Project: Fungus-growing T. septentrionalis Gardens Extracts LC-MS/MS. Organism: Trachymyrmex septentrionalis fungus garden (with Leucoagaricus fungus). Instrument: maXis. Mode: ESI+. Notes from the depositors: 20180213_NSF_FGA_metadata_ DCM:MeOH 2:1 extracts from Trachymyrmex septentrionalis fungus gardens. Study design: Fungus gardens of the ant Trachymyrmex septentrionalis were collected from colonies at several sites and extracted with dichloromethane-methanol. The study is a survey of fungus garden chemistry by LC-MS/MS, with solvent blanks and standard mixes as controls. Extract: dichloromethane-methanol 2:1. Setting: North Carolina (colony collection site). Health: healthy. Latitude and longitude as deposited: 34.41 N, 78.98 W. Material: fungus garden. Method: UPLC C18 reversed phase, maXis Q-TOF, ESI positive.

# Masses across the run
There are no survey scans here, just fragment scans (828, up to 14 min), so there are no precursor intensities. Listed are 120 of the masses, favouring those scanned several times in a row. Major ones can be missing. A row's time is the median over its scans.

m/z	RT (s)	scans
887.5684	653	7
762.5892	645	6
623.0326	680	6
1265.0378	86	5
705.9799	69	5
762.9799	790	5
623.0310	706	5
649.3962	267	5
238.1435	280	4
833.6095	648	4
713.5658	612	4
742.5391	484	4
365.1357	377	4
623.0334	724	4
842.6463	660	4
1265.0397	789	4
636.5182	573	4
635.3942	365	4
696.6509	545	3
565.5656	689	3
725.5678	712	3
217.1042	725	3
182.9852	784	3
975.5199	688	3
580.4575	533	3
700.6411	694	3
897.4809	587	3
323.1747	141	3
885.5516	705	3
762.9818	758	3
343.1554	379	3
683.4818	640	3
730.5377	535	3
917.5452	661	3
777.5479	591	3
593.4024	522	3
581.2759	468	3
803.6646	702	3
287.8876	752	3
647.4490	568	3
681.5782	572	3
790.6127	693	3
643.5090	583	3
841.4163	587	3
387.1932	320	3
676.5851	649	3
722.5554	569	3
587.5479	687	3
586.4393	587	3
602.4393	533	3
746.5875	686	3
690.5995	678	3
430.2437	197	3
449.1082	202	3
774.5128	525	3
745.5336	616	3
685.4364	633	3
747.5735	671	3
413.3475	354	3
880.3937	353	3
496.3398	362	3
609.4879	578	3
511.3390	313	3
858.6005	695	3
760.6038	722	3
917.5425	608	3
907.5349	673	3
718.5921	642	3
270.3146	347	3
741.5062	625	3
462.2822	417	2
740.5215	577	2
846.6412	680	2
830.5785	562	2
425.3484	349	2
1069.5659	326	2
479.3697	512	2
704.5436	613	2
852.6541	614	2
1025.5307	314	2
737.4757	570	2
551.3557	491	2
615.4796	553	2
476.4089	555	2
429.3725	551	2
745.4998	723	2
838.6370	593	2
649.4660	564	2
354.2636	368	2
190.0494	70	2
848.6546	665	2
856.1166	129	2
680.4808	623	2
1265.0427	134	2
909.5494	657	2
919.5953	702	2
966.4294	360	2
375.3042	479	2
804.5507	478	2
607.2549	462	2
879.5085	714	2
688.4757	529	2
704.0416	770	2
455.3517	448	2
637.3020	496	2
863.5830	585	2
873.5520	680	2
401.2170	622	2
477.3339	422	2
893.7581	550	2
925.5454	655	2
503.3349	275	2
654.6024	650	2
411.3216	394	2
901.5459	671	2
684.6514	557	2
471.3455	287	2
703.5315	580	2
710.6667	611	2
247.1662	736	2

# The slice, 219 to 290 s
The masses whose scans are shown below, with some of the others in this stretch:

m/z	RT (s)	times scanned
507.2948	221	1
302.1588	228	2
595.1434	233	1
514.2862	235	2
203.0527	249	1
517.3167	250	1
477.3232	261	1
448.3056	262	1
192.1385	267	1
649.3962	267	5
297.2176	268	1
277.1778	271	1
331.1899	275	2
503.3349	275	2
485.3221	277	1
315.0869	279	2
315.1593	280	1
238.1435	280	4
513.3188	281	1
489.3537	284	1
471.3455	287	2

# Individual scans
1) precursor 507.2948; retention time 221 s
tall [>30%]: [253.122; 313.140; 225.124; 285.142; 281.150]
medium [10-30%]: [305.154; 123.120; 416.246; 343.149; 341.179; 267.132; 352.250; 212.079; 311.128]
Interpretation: Ion formula probably C28H43O8+. This spectrum alone may not be enough to confirm it. Much of the strong signal is not assigned to this ion.

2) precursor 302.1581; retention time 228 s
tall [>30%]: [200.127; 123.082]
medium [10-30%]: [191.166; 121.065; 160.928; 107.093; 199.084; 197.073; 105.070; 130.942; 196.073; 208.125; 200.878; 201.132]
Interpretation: By mass alone: 123.082 C8H11O+, 105.070 C8H9+. Tentative formulas, best first: C14H24NO6+ 0.27. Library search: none.

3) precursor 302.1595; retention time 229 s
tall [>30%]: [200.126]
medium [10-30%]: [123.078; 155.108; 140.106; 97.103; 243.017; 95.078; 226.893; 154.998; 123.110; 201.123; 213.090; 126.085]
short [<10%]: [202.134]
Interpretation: Precursor loses C6H10O5 to 140.106. By mass alone: 155.108 C9H15O2+. No formula scored well. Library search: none.

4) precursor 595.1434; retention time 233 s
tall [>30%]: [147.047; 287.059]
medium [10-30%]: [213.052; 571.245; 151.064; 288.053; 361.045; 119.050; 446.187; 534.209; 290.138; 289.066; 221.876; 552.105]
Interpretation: Composition C30H27O13+; not identified further. Much of the strong signal is not assigned to this ion.

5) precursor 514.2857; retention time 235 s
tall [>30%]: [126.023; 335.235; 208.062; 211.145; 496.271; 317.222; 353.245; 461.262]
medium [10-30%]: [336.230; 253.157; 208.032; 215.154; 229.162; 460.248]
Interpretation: Ion formula probably C26H44NO7S+.
Fragment ions: 126.023: C2H8NO3S+; 208.062: C10H10NO4+; 229.162: C13H25OS+; 253.157: C18H21O+; 335.235: C24H31O+; 353.245: C24H33O2+; 460.248: C23H40O7S+•; 461.262: C26H39NO4S+•; 496.271: C26H42NO6S+
Possible structures for C26H43NO7S [M+H]+ (probability): 7-oxo-taurodeoxycholate, CC(CCC(=O)NCCS(=O)(=O)O)C1CCC2C3C(=O)CC4CC(O)CCC4(C)C3CC(O)C12C: 0.14; something else: 0.86

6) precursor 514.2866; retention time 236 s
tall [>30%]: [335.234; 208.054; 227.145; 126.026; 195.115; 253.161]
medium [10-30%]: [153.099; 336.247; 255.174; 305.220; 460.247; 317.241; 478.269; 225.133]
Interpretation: Ion formula probably C26H44NO7S+. This scan alone may not settle the call.
Fragment ions: 208.054: C11H12O2S+•; 225.133: C9H21O6+; 227.145: C13H23OS+; 253.161: C15H25OS+; 255.174: C18H23O+; 460.247: C23H40O7S+•
Possible structures for C26H43NO7S [M+H]+ (probability): 7-oxo-taurodeoxycholate, CC(CCC(=O)NCCS(=O)(=O)O)C1CCC2C3C(=O)CC4CC(O)CCC4(C)C3CC(O)C12C: 0.10; something else: 0.90

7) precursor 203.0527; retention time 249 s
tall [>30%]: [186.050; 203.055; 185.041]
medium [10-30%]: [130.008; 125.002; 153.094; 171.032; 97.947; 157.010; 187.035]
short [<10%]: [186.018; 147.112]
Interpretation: [M+H]+ of C12H10OS; best candidate, uncertain: Diphenylsulfoxide, [O-][S+](c1ccccc1)c1ccccc1.
Fragment ions: 185.041: C12H9S+; 186.050: C12H10S+•
Possible structures (probability): Diphenylsulfoxide, [O-][S+](c1ccccc1)c1ccccc1 as [M+H]+: 0.69; hydroxy(diphenyl)sulfanium, O[S+](c1ccccc1)c1ccccc1 as [M]+: 0.04; something else: 0.27

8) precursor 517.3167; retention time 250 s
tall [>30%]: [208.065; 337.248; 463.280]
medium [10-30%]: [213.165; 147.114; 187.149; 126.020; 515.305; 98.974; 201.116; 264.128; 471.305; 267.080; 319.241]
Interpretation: Composition C30H45O7+; not identified further. This scan alone may not settle the call. Much of the strong signal is not assigned to this ion.

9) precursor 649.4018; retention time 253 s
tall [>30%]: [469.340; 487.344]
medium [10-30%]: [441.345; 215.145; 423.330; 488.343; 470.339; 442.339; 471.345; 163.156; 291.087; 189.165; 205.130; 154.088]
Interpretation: Precursor loses C6H12O6 to 469.340. By mass alone: 163.156 C6H19N4O+. No formula scored well. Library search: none.

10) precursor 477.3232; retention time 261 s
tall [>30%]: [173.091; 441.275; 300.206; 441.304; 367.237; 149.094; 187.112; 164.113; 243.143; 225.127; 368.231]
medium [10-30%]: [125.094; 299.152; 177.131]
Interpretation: Precursor loses 2 H2O to 441.304. No formula scored well. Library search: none.

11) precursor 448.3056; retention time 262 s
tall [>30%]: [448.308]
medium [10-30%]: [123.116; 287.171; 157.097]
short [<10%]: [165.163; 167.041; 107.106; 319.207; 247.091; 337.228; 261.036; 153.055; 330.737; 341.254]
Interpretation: Ion formula probably C26H42NO5+.

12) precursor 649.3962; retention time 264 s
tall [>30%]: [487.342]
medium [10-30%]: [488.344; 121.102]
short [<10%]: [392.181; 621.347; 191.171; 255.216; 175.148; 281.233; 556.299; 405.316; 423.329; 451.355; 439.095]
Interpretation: Ion formula probably C36H57O10+. This scan alone may not settle the call.
Fragment ions: 121.102: C9H13+; 175.148: C13H19+; 405.316: C29H41O+; 451.355: C31H47O2+; 487.342: C30H47O5+
Possible structures for C36H56O10 [M+H]+ (probability): CC1CCC2(C(=O)OC3OC(CO)C(O)C(O)C3O)CCC3(C)C(=CCC4C5(C)CC(O)C(=O)C(C)(C)C5CCC43C)C2C1(C)O: 0.05; CC1(C(=O)OC2OC(CO)C(O)C(O)C2O)CCC2(C)CCC3(C)C(=CC(=O)C4C5(C)CCC(O)C(C)(C)C5CC(O)C43C)C2C1: 0.05; something else: 0.90

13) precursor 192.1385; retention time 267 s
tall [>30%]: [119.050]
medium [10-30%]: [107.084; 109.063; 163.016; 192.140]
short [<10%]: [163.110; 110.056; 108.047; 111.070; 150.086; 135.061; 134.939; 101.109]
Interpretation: Composition C12H18NO+; not identified further. Likely class: Benzene and substituted derivatives.
Fragment ions: 119.050: C8H7O+; 192.140: precursor

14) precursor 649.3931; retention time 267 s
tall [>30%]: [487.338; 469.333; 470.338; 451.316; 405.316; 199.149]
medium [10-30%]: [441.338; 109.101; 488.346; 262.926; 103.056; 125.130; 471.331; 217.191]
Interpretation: Ion formula probably C36H57O10+.

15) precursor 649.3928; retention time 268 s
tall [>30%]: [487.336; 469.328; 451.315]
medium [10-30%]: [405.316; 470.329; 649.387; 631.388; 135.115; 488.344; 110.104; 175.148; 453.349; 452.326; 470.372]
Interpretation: Ion formula probably C36H57O10+.

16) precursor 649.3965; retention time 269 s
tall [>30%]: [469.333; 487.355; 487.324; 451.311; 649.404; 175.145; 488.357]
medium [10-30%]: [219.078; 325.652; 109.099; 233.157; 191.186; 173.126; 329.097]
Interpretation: Ion formula probably C36H57O10+. This scan alone may not settle the call.

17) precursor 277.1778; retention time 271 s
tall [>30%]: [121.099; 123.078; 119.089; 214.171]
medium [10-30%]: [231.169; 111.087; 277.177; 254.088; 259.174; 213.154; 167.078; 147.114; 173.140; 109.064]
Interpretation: Ion formula probably C17H25O3+. This scan alone may not settle the call. Much of the strong signal is not assigned to this ion.

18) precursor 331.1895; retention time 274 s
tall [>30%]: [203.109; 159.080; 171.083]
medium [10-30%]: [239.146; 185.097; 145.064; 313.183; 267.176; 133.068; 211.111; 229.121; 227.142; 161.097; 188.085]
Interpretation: Composition C20H27O4+; not identified further. This scan alone may not settle the call.

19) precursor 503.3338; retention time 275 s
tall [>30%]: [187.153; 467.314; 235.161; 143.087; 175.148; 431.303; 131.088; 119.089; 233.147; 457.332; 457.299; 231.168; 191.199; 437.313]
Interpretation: Precursor loses 2 H2O to 467.314, CH2O2 to 457.332. By mass alone: 143.087 C11H11+. No formula scored well. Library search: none.

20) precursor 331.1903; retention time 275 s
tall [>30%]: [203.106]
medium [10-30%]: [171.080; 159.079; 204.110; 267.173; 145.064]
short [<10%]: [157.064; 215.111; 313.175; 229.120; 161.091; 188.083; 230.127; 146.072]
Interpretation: [M+H]+ of C20H26O4; best candidate, uncertain: 15-Hydroxy-7-oxodehydroabietic acid, CC(C)(O)c1ccc2c(c1)C(=O)CC1C(C)(C(=O)O)CCCC21C.
Fragment ions: 145.064: C10H9O+; 157.064: C11H9O+; 171.080: C12H11O+; 203.106: C13H15O2+; 267.173: C19H23O+
Possible structures for C20H26O4 [M+H]+ (probability): 15-Hydroxy-7-oxodehydroabietic acid, CC(C)(O)c1ccc2c(c1)C(=O)CC1C(C)(C(=O)O)CCCC21C: 0.57; something else: 0.43

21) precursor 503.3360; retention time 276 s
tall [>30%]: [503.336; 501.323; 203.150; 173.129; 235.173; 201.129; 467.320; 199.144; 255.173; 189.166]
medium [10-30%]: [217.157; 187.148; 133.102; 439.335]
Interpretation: By mass alone: 133.102 C10H13+. No formula scored well. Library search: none.

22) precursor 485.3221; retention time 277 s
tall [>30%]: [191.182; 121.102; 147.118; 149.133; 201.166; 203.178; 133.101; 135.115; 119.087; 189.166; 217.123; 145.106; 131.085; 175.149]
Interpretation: By mass alone: 149.133 C11H17+, 133.101 C10H13+, 121.102 C9H13+. No formula scored well. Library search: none.

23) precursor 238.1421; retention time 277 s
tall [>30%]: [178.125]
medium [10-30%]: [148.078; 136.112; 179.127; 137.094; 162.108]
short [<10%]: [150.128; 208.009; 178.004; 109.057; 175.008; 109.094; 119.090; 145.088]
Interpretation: Composition C13H20NO3+; not identified further. This scan alone may not settle the call. Much of the strong signal is not assigned to this ion.

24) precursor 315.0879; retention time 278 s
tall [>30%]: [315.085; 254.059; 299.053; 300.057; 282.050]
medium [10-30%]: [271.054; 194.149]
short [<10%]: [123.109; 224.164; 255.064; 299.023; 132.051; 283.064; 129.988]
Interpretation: C17H15O6+; most likely C17H14O6 as [M+H]+. No structure assigned.

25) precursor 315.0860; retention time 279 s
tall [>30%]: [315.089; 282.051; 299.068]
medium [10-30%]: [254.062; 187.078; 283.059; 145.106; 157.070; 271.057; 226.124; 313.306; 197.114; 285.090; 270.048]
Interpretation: Precursor loses CH4O to 283.059. No formula scored well. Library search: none.

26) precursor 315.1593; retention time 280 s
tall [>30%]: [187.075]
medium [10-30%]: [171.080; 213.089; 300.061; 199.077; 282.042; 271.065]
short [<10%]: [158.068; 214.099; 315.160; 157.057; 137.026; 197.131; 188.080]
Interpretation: C19H23O4+; most likely C19H22O4 as [M+H]+. No structure assigned.
Fragment ions: 171.080: C12H11O+; 187.075: C12H11O2+; 315.160: precursor

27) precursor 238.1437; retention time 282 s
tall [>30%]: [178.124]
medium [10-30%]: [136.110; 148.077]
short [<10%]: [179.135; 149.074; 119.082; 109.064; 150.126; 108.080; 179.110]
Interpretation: C13H20NO3+; most likely C13H19NO3 as [M+H]+. No structure assigned. This scan alone may not settle the call.
Fragment ions: 108.080: C7H10N+; 148.077: C9H10NO+; 178.124: C11H16NO+

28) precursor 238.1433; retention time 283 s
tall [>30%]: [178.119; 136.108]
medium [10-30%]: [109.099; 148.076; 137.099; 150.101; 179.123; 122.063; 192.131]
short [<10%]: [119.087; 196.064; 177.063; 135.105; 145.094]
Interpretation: Composition C13H20NO3+; not identified further. This scan alone may not settle the call. Much of the strong signal is not assigned to this ion.

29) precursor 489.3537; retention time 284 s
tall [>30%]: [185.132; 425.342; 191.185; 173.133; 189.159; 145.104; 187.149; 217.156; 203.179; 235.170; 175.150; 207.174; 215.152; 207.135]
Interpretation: By mass alone: 173.133 C13H17+. No formula scored well. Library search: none.

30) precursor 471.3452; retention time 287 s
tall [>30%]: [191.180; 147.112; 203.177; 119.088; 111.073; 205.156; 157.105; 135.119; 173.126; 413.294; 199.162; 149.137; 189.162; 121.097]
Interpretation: Composition C30H47O4+; not identified further. This scan alone may not settle the call. Much of the strong signal is not assigned to this ion.

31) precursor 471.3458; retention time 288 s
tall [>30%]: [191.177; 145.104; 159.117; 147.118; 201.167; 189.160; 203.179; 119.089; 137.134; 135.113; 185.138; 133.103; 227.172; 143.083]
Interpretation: Composition C30H47O4+; not identified further. Much of the strong signal is not assigned to this ion.

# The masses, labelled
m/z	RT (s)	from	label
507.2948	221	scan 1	tentatively C28H43O8+ (the spectrum may be mixed)
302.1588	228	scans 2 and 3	unassigned
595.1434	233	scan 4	probably C30H27O13+ (the spectrum may be mixed)
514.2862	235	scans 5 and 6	tentatively C26H44NO7S+
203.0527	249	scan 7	tentatively Diphenylsulfoxide, C12H10OS [M+H]+, usually a lab contaminant
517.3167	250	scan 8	probably C30H45O7+ (the spectrum may be mixed)
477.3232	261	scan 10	unassigned
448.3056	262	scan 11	tentatively C26H42NO5+
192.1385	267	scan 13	C12H18NO+
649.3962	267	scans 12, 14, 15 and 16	tentatively C36H57O10+
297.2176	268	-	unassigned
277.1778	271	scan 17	tentatively C17H25O3+ (the spectrum may be mixed)
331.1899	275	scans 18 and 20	tentatively 15-Hydroxy-7-oxodehydroabietic acid, C20H26O4 [M+H]+
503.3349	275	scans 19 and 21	unassigned
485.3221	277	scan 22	unassigned
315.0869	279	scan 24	probably C17H14O6 [M+H]+
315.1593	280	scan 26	probably C19H22O4 [M+H]+
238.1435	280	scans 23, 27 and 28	probably C13H19NO3 [M+H]+
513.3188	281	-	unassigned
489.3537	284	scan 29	unassigned
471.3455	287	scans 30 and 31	probably C30H47O4+ (the spectrum may be mixed)